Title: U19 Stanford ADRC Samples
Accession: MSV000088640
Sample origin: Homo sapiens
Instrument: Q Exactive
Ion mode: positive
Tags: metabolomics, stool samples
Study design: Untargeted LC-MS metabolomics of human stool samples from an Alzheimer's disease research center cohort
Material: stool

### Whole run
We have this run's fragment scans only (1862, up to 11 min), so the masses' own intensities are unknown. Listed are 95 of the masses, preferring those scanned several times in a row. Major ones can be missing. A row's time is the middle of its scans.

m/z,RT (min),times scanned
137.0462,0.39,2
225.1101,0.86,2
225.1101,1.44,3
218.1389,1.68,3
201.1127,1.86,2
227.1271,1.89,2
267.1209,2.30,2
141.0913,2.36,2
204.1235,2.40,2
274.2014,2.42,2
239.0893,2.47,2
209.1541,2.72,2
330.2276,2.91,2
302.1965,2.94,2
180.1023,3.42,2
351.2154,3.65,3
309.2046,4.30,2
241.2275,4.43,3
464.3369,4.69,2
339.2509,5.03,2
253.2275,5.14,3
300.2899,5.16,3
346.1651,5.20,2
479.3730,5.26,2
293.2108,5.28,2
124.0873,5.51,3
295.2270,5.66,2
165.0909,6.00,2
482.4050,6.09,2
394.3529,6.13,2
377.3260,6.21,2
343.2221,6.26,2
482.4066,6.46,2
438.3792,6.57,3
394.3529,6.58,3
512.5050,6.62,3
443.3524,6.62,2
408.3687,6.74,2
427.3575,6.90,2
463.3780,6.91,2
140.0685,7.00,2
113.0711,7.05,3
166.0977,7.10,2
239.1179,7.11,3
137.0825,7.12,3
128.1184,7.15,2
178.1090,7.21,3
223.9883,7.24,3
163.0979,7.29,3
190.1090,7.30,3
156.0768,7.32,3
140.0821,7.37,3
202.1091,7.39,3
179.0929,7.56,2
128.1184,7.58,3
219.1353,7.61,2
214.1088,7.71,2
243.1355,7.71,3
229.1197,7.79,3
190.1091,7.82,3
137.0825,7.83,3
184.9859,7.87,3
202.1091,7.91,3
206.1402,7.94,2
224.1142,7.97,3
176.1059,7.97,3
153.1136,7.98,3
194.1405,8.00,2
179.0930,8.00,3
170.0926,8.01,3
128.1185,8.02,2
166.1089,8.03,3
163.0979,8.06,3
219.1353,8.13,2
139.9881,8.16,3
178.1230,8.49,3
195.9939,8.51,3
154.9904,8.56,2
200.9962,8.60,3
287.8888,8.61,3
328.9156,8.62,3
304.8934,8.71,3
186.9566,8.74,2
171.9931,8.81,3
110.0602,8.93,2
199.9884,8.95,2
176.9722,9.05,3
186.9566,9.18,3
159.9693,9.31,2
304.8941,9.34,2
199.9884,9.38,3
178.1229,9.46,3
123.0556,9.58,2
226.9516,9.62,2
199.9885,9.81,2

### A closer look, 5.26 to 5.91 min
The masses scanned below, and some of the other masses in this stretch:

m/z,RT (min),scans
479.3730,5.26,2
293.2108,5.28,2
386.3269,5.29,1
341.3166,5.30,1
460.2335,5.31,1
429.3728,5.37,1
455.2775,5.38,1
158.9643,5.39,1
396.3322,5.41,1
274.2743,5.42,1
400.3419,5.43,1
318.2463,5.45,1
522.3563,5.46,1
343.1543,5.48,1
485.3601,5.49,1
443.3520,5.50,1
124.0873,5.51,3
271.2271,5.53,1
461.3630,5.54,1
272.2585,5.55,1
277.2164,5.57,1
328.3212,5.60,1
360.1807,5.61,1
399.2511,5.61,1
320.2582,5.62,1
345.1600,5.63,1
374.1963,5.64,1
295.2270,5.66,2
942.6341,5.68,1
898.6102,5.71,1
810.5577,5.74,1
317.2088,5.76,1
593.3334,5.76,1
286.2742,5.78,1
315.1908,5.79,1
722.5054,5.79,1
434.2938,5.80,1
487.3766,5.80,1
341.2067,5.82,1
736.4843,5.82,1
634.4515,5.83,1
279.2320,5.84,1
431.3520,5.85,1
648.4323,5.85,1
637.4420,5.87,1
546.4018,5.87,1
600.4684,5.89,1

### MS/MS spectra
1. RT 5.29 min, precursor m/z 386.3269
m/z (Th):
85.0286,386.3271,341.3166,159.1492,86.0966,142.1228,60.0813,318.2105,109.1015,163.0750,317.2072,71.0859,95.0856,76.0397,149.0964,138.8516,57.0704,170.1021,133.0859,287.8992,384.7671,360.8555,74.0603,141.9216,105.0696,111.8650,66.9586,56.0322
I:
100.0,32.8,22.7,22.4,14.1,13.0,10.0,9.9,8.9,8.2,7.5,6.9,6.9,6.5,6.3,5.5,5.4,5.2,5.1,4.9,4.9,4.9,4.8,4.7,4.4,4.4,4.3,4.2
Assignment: Composition C22H44NO4+; not identified further. (p = 0.98). Class: Fatty Acyls.
Annotated peaks: 57.0704 = C4H9+; 60.0813 = C3H10N+; 71.0859 = C5H11+; 74.0603 = C3H8NO+; 76.0397 = C2H6NO2+; 85.0286 = C4H5O2+; 86.0966 = C5H12N+; 95.0856 = C7H11+; 105.0696 = C8H9+; 109.1015 = C8H13+; 142.1228 = C8H16NO+; 149.0964 = C10H13O+; 163.0750 = C10H11O2+; 386.3271 = C22H44NO4+ (precursor)

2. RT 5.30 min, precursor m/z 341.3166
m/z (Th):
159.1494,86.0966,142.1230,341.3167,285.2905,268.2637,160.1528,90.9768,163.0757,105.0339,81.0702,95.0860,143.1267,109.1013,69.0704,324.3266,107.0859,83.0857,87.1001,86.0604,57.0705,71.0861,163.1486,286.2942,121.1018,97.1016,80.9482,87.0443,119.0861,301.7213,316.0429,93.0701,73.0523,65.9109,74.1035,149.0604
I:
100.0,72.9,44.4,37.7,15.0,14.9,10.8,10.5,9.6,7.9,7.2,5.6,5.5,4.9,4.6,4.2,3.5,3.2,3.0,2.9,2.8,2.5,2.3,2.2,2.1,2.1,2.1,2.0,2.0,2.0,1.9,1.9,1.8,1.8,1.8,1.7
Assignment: Likely formula C20H40N2O2 ([M+H]+, ion C20H41N2O2+). (p = 0.96). Class: Carboximidic acids and derivatives.
Annotated peaks: 69.0704 = C5H9+; 81.0702 = C6H9+; 86.0966 = C5H12N+; 95.0860 = C7H11+; 105.0339 = C7H5O+; 109.1013 = C8H13+; 142.1230 = C8H16NO+; 159.1494 = C8H19N2O+; 268.2637 = C17H34NO+; 285.2905 = C17H37N2O+; 341.3167 = C20H41N2O2+ (precursor)
Candidates for C20H40N2O2 [M+H]+, with the chance of each: CCCCCCCCCCCC(=O)NCCCCCNC(=O)CC (in silico) (0.13); other (0.87)

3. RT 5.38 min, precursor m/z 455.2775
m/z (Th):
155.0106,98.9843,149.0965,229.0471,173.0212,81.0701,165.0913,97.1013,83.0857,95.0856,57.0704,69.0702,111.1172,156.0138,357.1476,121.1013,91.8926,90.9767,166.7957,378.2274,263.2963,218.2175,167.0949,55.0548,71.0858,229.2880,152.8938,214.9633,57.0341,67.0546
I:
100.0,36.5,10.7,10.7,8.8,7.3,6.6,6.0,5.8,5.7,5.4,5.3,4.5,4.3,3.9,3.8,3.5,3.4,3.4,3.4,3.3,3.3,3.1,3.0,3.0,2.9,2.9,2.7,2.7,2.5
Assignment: Likely formula C21H43O8P ([M+H]+, ion C21H44O8P+). (p = 0.95).
Annotated peaks: 57.0704 = C4H9+; 69.0702 = C5H9+; 81.0701 = C6H9+; 83.0857 = C6H11+; 95.0856 = C7H11+; 97.1013 = C7H13+; 98.9843 = H4O4P+; 111.1172 = C8H15+; 149.0965 = C10H13O+; 155.0106 = C3H8O5P+; 165.0913 = C10H13O2+; 173.0212 = C3H10O6P+; 229.0471 = C6H14O7P+

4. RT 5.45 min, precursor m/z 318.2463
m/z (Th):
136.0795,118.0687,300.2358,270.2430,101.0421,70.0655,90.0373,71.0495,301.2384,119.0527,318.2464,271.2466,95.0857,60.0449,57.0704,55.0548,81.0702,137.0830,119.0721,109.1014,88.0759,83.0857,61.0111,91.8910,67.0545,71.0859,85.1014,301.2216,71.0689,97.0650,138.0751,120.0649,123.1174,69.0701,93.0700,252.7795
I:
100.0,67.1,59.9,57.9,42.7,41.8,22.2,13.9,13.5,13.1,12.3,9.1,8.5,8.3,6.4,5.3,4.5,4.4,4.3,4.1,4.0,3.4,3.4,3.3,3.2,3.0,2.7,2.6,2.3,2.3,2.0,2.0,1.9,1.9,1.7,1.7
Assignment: Likely formula C17H35NO2S ([M+H]+, ion C17H36NO2S+). (p = 1.00).
Annotated peaks: 55.0548 = C4H7+; 57.0704 = C4H9+; 60.0449 = C2H6NO+; 70.0655 = C4H8N+; 71.0495 = C4H7O+; 81.0702 = C6H9+; 88.0759 = C4H10NO+; 90.0373 = C3H8NS+; 95.0857 = C7H11+; 101.0421 = C5H9S+; 109.1014 = C8H13+; 118.0687 = C5H12NS+; 119.0527 = C5H11OS+; 136.0795 = C5H14NOS+; 270.2430 = C16H32NO2+; 300.2358 = C17H34NOS+; 318.2464 = C17H36NO2S+ (precursor)
Candidates for C17H35NO2S [M+H]+, with the chance of each: N-(1-hydroxy-4-methylsulfanylbutan-2-yl)dodecanamide, CCCCCCCCCCCC(=O)NC(CO)CCSC (0.23); other (0.77)

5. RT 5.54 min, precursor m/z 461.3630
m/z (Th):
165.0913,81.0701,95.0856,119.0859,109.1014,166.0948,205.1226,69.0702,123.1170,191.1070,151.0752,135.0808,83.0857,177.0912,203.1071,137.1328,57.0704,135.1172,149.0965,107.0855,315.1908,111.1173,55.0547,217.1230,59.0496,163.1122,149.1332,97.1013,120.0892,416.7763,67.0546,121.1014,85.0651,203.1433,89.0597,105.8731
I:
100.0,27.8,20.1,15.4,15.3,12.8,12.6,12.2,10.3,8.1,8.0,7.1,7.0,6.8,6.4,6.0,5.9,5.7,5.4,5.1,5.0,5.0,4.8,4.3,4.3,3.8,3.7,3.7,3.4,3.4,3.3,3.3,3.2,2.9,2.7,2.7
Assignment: Composition C29H49O4+; not identified further. (p = 1.00).
Annotated peaks: 55.0547 = C4H7+; 57.0704 = C4H9+; 59.0496 = C3H7O+; 69.0702 = C5H9+; 81.0701 = C6H9+; 83.0857 = C6H11+; 95.0856 = C7H11+; 107.0855 = C8H11+; 109.1014 = C8H13+; 111.1173 = C8H15+; 119.0859 = C9H11+; 123.1170 = C9H15+; 135.0808 = C9H11O+; 135.1172 = C10H15+; 137.1328 = C10H17+; 149.0965 = C10H13O+; 151.0752 = C9H11O2+; 165.0913 = C10H13O2+; 177.0912 = C11H13O2+; 191.1070 = C12H15O2+; 203.1071 = C13H15O2+; 205.1226 = C13H17O2+; 217.1230 = C14H17O2+

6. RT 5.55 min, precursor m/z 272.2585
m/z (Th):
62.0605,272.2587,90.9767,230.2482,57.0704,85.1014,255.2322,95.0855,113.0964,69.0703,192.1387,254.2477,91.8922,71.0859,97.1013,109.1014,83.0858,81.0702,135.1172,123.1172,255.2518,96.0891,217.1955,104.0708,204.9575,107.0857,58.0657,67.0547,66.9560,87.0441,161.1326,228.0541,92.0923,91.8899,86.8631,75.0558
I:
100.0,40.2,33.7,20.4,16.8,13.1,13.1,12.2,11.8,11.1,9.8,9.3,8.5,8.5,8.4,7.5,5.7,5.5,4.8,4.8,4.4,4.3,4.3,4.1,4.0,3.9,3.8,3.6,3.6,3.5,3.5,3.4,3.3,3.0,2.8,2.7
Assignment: N-acylethanolamine; NAE 14:0; C16H33NO2; [M+H]+. Branching and the place of the chain on the backbone are not determined.
Annotated peaks: 57.0704 = C4H9+; 62.0605 = C2H8NO+; 69.0703 = C5H9+; 71.0859 = C5H11+; 81.0702 = C6H9+; 83.0858 = C6H11+; 85.1014 = C6H13+; 95.0855 = C7H11+; 97.1013 = C7H13+; 104.0708 = C4H10NO2+; 109.1014 = C8H13+; 113.0964 = C7H13O+; 123.1172 = C9H15+; 135.1172 = C10H15+; 230.2482 = C14H32NO+; 254.2477 = C16H32NO+; 255.2322 = C16H31O2+; 272.2587 = C16H34NO2+ (precursor)

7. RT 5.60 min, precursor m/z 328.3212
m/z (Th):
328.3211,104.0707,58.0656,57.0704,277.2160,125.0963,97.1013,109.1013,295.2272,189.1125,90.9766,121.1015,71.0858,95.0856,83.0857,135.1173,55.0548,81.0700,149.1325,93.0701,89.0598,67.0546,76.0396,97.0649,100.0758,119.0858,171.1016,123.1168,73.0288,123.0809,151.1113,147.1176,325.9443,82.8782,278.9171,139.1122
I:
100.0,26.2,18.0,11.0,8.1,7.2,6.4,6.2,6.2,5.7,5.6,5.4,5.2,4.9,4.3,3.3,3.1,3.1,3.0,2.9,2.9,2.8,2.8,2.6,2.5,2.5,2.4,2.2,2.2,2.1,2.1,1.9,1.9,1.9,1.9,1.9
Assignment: Tentative composition C20H42NO2+. (p = 0.84).
Annotated peaks: 55.0548 = C4H7+; 57.0704 = C4H9+; 58.0656 = C3H8N+; 67.0546 = C5H7+; 71.0858 = C5H11+; 73.0288 = C3H5O2+; 76.0396 = C2H6NO2+; 81.0700 = C6H9+; 83.0857 = C6H11+; 93.0701 = C7H9+; 95.0856 = C7H11+; 97.0649 = C6H9O+; 97.1013 = C7H13+; 100.0758 = C5H10NO+; 104.0707 = C4H10NO2+; 109.1013 = C8H13+; 119.0858 = C9H11+; 121.1015 = C9H13+; 123.0809 = C8H11O+; 123.1168 = C9H15+; 125.0963 = C8H13O+; 135.1173 = C10H15+; 139.1122 = C9H15O+; 147.1176 = C11H15+; 149.1325 = C11H17+; 151.1113 = C10H15O+; 328.3211 = C20H42NO2+ (precursor)

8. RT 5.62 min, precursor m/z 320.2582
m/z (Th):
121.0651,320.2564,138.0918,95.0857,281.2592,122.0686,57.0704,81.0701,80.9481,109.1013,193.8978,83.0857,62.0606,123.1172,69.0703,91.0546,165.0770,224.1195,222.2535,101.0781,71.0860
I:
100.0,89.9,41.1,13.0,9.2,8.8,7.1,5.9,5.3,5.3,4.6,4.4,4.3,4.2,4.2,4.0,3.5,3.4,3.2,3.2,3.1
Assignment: [M+H]+ of C20H33NO2; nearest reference CCCCCCCCCCCC(=O)NCCc1ccc(O)cc1, or a close isomer. Branching and double-bond position are not determined by this spectrum.
Annotated peaks: 57.0704 = C4H9+; 71.0860 = C5H11+; 81.0701 = C6H9+; 83.0857 = C6H11+; 91.0546 = C7H7+; 95.0857 = C7H11+; 109.1013 = C8H13+; 121.0651 = C8H9O+; 138.0918 = C8H12NO+; 320.2564 = C20H34NO2+ (precursor)

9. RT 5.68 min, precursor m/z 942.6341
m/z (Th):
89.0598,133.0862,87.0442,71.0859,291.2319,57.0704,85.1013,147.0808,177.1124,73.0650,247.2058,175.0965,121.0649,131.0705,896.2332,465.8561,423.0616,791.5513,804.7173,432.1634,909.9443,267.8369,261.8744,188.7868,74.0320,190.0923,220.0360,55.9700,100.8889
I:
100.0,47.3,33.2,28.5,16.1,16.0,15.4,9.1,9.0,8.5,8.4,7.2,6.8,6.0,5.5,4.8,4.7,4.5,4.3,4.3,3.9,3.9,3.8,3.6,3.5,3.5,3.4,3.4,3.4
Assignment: Tentatively CCCCCCCCCc1ccc(OCCOCCOCCOCCOCCOCCOCCOCCOCCOCCOCCOCCOCCOCCOCCOCCO)cc1 or a related isomer (C47H88O17, [M+NH4]+). (p = 0.52).
Annotated peaks: 57.0704 = C4H9+; 71.0859 = C5H11+; 73.0650 = C4H9O+; 85.1013 = C6H13+; 87.0442 = C4H7O2+; 89.0598 = C4H9O2+; 121.0649 = C8H9O+; 131.0705 = C6H11O3+; 133.0862 = C6H13O3+; 147.0808 = C10H11O+; 175.0965 = C8H15O4+; 177.1124 = C8H17O4+; 247.2058 = C17H27O+; 291.2319 = C19H31O2+; 423.0616 = C11H19O17+; 791.5513 = C42H79O13+
Candidates for C47H88O17 [M+NH4]+, with the chance of each: CCCCCCCCCc1ccc(OCCOCCOCCOCCOCCOCCOCCOCCOCCOCCOCCOCCOCCOCCOCCOCCO)cc1 (0.37); CCCCCCC(C)(C)c1ccc(OCCOCCOCCOCCOCCOCCOCCOCCOCCOCCOCCOCCOCCOCCOCCOCCO)cc1 (0.07); CCCCCC(C)(CC)c1ccc(OCCOCCOCCOCCOCCOCCOCCOCCOCCOCCOCCOCCOCCOCCOCCOCCO)cc1 (0.06); CCCC(C)(CC(C)C)c1ccc(OCCOCCOCCOCCOCCOCCOCCOCCOCCOCCOCCOCCOCCOCCOCCOCCO)cc1 (0.06); other (0.44)

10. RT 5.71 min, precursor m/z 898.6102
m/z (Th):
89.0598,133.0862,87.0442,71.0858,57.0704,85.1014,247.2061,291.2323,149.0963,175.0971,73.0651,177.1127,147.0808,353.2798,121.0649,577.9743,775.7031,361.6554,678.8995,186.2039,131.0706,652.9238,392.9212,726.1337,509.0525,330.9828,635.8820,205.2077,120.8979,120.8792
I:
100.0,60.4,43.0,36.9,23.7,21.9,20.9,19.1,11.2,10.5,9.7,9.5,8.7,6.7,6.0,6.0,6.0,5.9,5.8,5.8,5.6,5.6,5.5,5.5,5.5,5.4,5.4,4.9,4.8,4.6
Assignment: Tentatively CCCCCCCCCc1ccc(OCCOCCOCCOCCOCCOCCOCCOCCOCCOCCOCCOCCOCCOCCOCCO)cc1 or a related isomer (C45H84O16, [M+NH4]+). (p = 0.52).
Annotated peaks: 57.0704 = C4H9+; 71.0858 = C5H11+; 73.0651 = C4H9O+; 85.1014 = C6H13+; 87.0442 = C4H7O2+; 89.0598 = C4H9O2+; 121.0649 = C8H9O+; 131.0706 = C6H11O3+; 133.0862 = C6H13O3+; 147.0808 = C10H11O+; 149.0963 = C10H13O+; 175.0971 = C8H15O4+; 177.1127 = C8H17O4+; 247.2061 = C17H27O+; 291.2323 = C19H31O2+
Candidates for C45H84O16 [M+NH4]+, with the chance of each: CCCCCCCCCc1ccc(OCCOCCOCCOCCOCCOCCOCCOCCOCCOCCOCCOCCOCCOCCOCCO)cc1 (0.38); CCCCCCCCCc1ccccc1OCCOCCOCCOCCOCCOCCOCCOCCOCCOCCOCCOCCOCCOCCOCCO (0.06); CCC(C)CCC(CC)c1ccc(OCCOCCOCCOCCOCCOCCOCCOCCOCCOCCOCCOCCOCCOCCOCCO)cc1 (0.04); CCCCCCC(C)(C)c1ccc(OCCOCCOCCOCCOCCOCCOCCOCCOCCOCCOCCOCCOCCOCCOCCO)cc1 (0.04); CCCCCC(C)(CC)c1ccc(OCCOCCOCCOCCOCCOCCOCCOCCOCCOCCOCCOCCOCCOCCOCCO)cc1 (0.03); other (0.45)

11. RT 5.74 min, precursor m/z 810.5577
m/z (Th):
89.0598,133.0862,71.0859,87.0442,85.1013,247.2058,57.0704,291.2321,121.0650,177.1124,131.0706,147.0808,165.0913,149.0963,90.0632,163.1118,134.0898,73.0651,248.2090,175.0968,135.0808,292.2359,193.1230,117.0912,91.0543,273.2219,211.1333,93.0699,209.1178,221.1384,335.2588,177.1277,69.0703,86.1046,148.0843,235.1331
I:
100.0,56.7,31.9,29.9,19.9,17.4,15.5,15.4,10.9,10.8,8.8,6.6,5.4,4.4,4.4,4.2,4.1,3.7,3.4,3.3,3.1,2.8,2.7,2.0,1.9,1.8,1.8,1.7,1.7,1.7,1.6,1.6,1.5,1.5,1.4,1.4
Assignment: Tentatively CCCCCCCCCc1ccc(OCCOCCOCCOCCOCCOCCOCCOCCOCCOCCOCCOCCOCCO)cc1 or a related isomer (C41H76O14, [M+NH4]+). (p = 0.52).
Annotated peaks: 57.0704 = C4H9+; 71.0859 = C5H11+; 85.1013 = C6H13+; 87.0442 = C4H7O2+; 89.0598 = C4H9O2+; 121.0650 = C8H9O+; 131.0706 = C6H11O3+; 133.0862 = C6H13O3+; 147.0808 = C10H11O+; 149.0963 = C10H13O+; 163.1118 = C11H15O+; 165.0913 = C10H13O2+; 177.1124 = C8H17O4+; 247.2058 = C17H27O+; 291.2321 = C19H31O2+
Candidates for C41H76O14 [M+NH4]+, with the chance of each: CCCCCCCCCc1ccc(OCCOCCOCCOCCOCCOCCOCCOCCOCCOCCOCCOCCOCCO)cc1 (0.23); CCCCCCC(C)(C)c1ccc(OCCOCCOCCOCCOCCOCCOCCOCCOCCOCCOCCOCCOCCO)cc1 (0.05); CCC(C)CCC(CC)c1ccc(OCCOCCOCCOCCOCCOCCOCCOCCOCCOCCOCCOCCOCCO)cc1 (0.05); CCCCCC(C)(CC)c1ccc(OCCOCCOCCOCCOCCOCCOCCOCCOCCOCCOCCOCCOCCO)cc1 (0.03); other (0.64)

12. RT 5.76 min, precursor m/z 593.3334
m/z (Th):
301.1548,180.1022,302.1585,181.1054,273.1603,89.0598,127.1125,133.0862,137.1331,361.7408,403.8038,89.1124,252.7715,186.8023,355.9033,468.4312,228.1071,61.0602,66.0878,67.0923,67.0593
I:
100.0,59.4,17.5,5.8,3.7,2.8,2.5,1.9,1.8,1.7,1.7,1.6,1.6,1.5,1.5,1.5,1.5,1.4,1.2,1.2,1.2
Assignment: Composition C33H45N4O6+; not identified further. (p = 1.00). Class: Tetrapyrroles and derivatives.
Annotated peaks: 180.1022 = C10H14NO2+; 301.1548 = C17H21N2O3+

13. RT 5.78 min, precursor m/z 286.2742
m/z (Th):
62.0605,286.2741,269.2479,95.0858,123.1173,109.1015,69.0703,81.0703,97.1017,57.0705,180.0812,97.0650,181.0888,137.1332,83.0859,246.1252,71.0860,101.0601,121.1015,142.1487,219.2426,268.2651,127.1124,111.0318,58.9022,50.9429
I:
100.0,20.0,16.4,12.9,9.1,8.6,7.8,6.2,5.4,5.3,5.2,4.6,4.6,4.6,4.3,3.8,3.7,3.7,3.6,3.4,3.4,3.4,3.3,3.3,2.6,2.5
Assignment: Lipid: NAE 15:0 (C17H35NO2, [M+H]+).
Annotated peaks: 57.0705 = C4H9+; 62.0605 = C2H8NO+; 69.0703 = C5H9+; 81.0703 = C6H9+; 83.0859 = C6H11+; 95.0858 = C7H11+; 97.0650 = C6H9O+; 97.1017 = C7H13+; 109.1015 = C8H13+; 123.1173 = C9H15+; 137.1332 = C10H17+; 269.2479 = C17H33O2+; 286.2741 = C17H36NO2+ (precursor)

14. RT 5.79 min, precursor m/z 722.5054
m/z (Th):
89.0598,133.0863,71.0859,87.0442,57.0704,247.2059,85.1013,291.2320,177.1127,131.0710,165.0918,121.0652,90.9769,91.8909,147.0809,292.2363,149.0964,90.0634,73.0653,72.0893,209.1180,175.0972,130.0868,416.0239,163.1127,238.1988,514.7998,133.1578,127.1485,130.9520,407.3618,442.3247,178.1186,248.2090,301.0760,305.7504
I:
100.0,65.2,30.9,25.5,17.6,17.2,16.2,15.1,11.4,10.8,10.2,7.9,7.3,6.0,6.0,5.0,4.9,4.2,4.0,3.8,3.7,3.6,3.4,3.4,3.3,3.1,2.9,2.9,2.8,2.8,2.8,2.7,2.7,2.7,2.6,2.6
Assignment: Tentatively CCCCCCCCCc1ccc(OCCOCCOCCOCCOCCOCCOCCOCCOCCOCCOCCO)cc1 or a related isomer (C37H68O12, [M+NH4]+). (p = 0.52).
Annotated peaks: 57.0704 = C4H9+; 71.0859 = C5H11+; 73.0653 = C4H9O+; 85.1013 = C6H13+; 87.0442 = C4H7O2+; 89.0598 = C4H9O2+; 121.0652 = C8H9O+; 131.0710 = C6H11O3+; 133.0863 = C6H13O3+; 147.0809 = C10H11O+; 149.0964 = C10H13O+; 165.0918 = C10H13O2+; 177.1127 = C8H17O4+; 247.2059 = C17H27O+; 291.2320 = C19H31O2+
Candidates for C37H68O12 [M+NH4]+, with the chance of each: CCCCCCCCCc1ccc(OCCOCCOCCOCCOCCOCCOCCOCCOCCOCCOCCO)cc1 (0.37); CCCCCCC(C)(C)c1ccc(OCCOCCOCCOCCOCCOCCOCCOCCOCCOCCOCCO)cc1 (0.11); CCC(C)CCC(CC)c1ccc(OCCOCCOCCOCCOCCOCCOCCOCCOCCOCCOCCO)cc1 (0.06); other (0.46)

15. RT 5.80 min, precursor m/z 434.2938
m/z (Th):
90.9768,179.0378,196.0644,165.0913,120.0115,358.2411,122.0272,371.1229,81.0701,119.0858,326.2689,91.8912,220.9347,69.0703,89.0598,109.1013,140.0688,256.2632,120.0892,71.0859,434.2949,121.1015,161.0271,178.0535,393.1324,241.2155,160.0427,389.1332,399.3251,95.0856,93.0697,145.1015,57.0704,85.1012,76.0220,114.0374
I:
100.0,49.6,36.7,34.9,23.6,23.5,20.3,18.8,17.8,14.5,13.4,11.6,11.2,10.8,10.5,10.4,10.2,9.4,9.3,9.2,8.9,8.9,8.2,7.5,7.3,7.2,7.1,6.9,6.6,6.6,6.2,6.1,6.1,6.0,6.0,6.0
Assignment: Likely formula C22H43NO5S ([M+H]+, ion C22H44NO5S+). (p = 0.77).
Annotated peaks: 57.0704 = C4H9+; 69.0703 = C5H9+; 71.0859 = C5H11+; 76.0220 = C2H6NS+; 81.0701 = C6H9+; 85.1012 = C6H13+; 93.0697 = C7H9+; 95.0856 = C7H11+; 109.1013 = C8H13+; 114.0374 = C5H8NS+; 119.0858 = C9H11+; 120.0115 = C3H6NO2S+; 121.1015 = C9H13+; 122.0272 = C3H8NO2S+; 145.1015 = C11H13+; 160.0427 = C6H10NO2S+; 161.0271 = C6H9O3S+; 165.0913 = C10H13O2+; 178.0535 = C6H12NO3S+; 179.0378 = C6H11O4S+; 196.0644 = C6H14NO4S+; 256.2632 = C16H34NO+; 326.2689 = C19H36NO3+; 358.2411 = C19H36NO3S+; 434.2949 = C22H44NO5S+ (precursor)
Candidates for C22H43NO5S [M+H]+, with the chance of each: CCCCCCCCCCCCCCCC(=O)NC(CSCC(O)CO)C(=O)O (0.33); CCCCCCCCCCCCCCCC(=O)NC(CSC(C)C(O)O)C(=O)O (0.07); other (0.60)

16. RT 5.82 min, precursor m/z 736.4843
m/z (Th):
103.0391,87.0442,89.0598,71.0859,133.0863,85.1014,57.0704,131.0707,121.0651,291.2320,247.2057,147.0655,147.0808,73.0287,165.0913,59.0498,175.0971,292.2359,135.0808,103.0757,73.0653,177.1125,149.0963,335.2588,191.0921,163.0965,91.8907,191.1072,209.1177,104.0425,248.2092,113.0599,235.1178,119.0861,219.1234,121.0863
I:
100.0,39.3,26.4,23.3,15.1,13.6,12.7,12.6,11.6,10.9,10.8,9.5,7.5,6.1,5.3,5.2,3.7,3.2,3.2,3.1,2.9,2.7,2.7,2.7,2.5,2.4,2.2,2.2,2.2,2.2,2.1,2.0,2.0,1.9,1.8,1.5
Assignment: Likely formula C37H66O13 ([M+NH4]+, ion C37H70NO13+). (p = 0.99). Class: Phenol ethers.
Annotated peaks: 57.0704 = C4H9+; 59.0498 = C3H7O+; 71.0859 = C5H11+; 73.0287 = C3H5O2+; 85.1014 = C6H13+; 87.0442 = C4H7O2+; 89.0598 = C4H9O2+; 103.0391 = C4H7O3+; 121.0651 = C8H9O+; 131.0707 = C6H11O3+; 133.0863 = C6H13O3+; 147.0655 = C6H11O4+; 147.0808 = C10H11O+; 165.0913 = C10H13O2+; 247.2057 = C17H27O+; 291.2320 = C19H31O2+
Candidates for C37H66O13 [M+NH4]+, with the chance of each: CCCCCCCCCc1ccc(OCCOCCOCCOCCOCCOCCOCCOCCOCCOCCOCC(=O)O)cc1 (0.45); CCC(C)CCC(CC)c1ccc(OCCOCCOCCOCCOCCOCCOCCOCCOCCOCCOCC(=O)O)cc1 (0.07); other (0.48)

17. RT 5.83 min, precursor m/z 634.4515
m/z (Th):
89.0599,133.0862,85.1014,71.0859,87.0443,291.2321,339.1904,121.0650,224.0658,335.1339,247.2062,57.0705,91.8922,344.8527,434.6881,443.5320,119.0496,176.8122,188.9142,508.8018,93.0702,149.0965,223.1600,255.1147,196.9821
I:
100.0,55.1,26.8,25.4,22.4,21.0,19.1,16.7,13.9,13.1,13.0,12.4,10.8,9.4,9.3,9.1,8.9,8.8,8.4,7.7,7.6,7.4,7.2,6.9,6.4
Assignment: Level 3: C33H60O10 | [M+NH4]+ | Nonoxynol-9 or isomer | CCCCCCCCCc1ccc(OCCOCCOCCOCCOCCOCCOCCOCCOCCO)cc1.
Annotated peaks: 57.0705 = C4H9+; 71.0859 = C5H11+; 85.1014 = C6H13+; 87.0443 = C4H7O2+; 89.0599 = C4H9O2+; 93.0702 = C7H9+; 119.0496 = C8H7O+; 121.0650 = C8H9O+; 133.0862 = C6H13O3+; 149.0965 = C10H13O+; 247.2062 = C17H27O+; 291.2321 = C19H31O2+

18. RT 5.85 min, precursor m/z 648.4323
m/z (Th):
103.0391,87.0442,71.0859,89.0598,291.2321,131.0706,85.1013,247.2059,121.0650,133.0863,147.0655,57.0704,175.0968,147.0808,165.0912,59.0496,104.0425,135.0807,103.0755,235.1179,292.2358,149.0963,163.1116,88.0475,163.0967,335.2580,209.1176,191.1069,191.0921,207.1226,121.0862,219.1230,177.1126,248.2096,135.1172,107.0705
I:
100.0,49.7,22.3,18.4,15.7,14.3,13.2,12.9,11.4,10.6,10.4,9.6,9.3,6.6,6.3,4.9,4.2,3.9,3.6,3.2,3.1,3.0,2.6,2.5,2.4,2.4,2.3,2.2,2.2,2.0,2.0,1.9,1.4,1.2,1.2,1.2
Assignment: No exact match. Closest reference: Nonoxynol-9, CCCCCCCCCc1ccc(OCCOCCOCCOCCOCCOCCOCCOCCOCCO)cc1 ([M+NH4]+ 634.4525), shifted by +13.9793 (+O -H2). So [M+NH4]+ of C33H58O11. Most simply CH2 oxidized to a carbonyl, position undetermined. The scaffold is a hypothesis.
Annotated peaks: 57.0704 = C4H9+; 71.0859 = C5H11+; 85.1013 = C6H13+; 87.0442 = C4H7O2+; 89.0598 = C4H9O2+; 103.0391 = C4H7O3+; 107.0705 = C4H11O3+; 121.0650 = C8H9O+; 131.0706 = C6H11O3+; 133.0863 = C6H13O3+; 135.0807 = C9H11O+; 147.0655 = C6H11O4+; 147.0808 = C10H11O+; 149.0963 = C10H13O+; 163.1116 = C11H15O+; 165.0912 = C10H13O2+; 175.0968 = C8H15O4+; 177.1126 = C8H17O4+; 191.0921 = C8H15O5+; 191.1069 = C12H15O2+; 209.1176 = C12H17O3+; 235.1179 = C10H19O6+; 247.2059 = C17H27O+; 291.2321 = C19H31O2+; 335.2580 = C21H35O3+

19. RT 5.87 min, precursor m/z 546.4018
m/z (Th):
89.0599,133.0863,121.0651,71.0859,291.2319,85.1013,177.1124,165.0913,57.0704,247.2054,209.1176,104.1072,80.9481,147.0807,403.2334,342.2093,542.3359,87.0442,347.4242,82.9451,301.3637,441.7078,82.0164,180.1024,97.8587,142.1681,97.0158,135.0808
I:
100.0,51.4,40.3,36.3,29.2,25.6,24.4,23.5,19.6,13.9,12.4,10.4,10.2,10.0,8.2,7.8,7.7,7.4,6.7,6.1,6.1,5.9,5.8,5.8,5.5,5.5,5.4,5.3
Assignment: Likely formula C29H52O8 ([M+NH4]+, ion C29H56NO8+). (p = 0.96). Class: Phenol ethers.
Annotated peaks: 57.0704 = C4H9+; 71.0859 = C5H11+; 85.1013 = C6H13+; 87.0442 = C4H7O2+; 121.0651 = C8H9O+; 135.0808 = C9H11O+; 147.0807 = C10H11O+; 165.0913 = C10H13O2+; 180.1024 = C10H14NO2+; 209.1176 = C12H17O3+; 247.2054 = C17H27O+; 291.2319 = C19H31O2+; 403.2334 = C20H35O8+
Candidates for C29H52O8 [M+NH4]+, with the chance of each: CCCCCCCCCc1ccc(OCCOCCOCCOCCOCCOCCOCCO)cc1 (0.49); CCCCCCC(C)(C)c1ccc(OCCOCCOCCOCCOCCOCCOCCO)cc1 (0.06); CCC(C)CCC(CC)c1ccc(OCCOCCOCCOCCOCCOCCOCCO)cc1 (0.05); CC(C)CCCCCCc1ccc(OCCOCCOCCOCCOCCOCCOCCO)cc1 (0.03); other (0.37)

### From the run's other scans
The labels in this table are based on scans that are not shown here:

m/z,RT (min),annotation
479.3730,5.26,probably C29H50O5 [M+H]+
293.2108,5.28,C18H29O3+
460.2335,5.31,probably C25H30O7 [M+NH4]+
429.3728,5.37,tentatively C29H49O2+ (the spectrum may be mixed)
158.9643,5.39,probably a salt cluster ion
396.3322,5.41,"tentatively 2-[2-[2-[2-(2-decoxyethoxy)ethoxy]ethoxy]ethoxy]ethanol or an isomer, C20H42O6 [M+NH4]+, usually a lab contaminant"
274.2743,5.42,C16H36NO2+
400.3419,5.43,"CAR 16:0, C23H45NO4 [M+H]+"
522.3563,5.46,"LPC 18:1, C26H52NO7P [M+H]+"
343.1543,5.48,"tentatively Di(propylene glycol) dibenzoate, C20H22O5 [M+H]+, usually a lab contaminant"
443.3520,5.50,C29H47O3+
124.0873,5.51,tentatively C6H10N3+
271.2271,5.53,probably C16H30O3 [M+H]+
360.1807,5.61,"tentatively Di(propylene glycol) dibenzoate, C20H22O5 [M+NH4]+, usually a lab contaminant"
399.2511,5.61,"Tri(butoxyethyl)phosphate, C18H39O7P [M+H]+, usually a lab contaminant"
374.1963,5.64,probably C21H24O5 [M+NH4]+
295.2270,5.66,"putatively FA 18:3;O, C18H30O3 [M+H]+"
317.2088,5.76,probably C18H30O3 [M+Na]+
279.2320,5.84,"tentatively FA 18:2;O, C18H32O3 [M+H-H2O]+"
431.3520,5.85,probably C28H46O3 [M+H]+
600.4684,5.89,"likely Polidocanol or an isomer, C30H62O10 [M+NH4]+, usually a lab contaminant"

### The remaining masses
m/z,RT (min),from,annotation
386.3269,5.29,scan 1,C22H44NO4+
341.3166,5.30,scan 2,probably C20H40N2O2 [M+H]+
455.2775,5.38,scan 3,probably C21H43O8P [M+H]+
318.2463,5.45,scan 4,probably C17H35NO2S [M+H]+
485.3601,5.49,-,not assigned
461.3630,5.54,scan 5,C29H49O4+
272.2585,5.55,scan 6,"NAE 14:0, C16H33NO2 [M+H]+"
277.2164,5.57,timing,probably [M+H-H2O]+ of the molecule that gives 295.2270 (putatively FA 18:3;O)
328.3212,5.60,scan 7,tentatively C20H42NO2+
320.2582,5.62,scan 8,"tentatively CCCCCCCCCCCC(=O)NCCc1ccc(O)cc1 or an isomer, C20H33NO2 [M+H]+"
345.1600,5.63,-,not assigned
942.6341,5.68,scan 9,"tentatively CCCCCCCCCc1ccc(OCCOCCOCCOCCOCCOCCOCCOCCOCCOCCOCCOCCOCCOCCOCCOCCO)cc1 or an isomer, C47H88O17 [M+NH4]+, usually a lab contaminant"
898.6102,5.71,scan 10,"tentatively CCCCCCCCCc1ccc(OCCOCCOCCOCCOCCOCCOCCOCCOCCOCCOCCOCCOCCOCCOCCO)cc1 or an isomer, C45H84O16 [M+NH4]+, usually a lab contaminant"
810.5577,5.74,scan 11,"tentatively CCCCCCCCCc1ccc(OCCOCCOCCOCCOCCOCCOCCOCCOCCOCCOCCOCCOCCO)cc1 or an isomer, C41H76O14 [M+NH4]+, usually a lab contaminant"
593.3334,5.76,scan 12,C33H45N4O6+
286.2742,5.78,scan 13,"NAE 15:0, C17H35NO2 [M+H]+"
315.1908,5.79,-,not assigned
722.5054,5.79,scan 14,"tentatively CCCCCCCCCc1ccc(OCCOCCOCCOCCOCCOCCOCCOCCOCCOCCOCCO)cc1 or an isomer, C37H68O12 [M+NH4]+, usually a lab contaminant"
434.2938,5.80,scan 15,probably C22H43NO5S [M+H]+
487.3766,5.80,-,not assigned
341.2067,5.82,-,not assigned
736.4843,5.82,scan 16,"probably C37H66O13 [M+NH4]+, in a PEG-type series, so probably a contaminant"
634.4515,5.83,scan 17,"tentatively Nonoxynol-9 or an isomer, C33H60O10 [M+NH4]+, usually a lab contaminant"
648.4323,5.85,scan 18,"probably C33H58O11 [M+NH4]+, in a PEG-type series, so probably a contaminant"
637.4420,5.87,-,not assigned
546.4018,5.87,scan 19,probably C29H52O8 [M+NH4]+

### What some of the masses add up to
- At 5.66 min, 2 masses probably come from one molecule, putatively FA 18:3;O (C18H30O3): 295.2270 [M+H]+ and 277.2164 [M+H-H2O]+.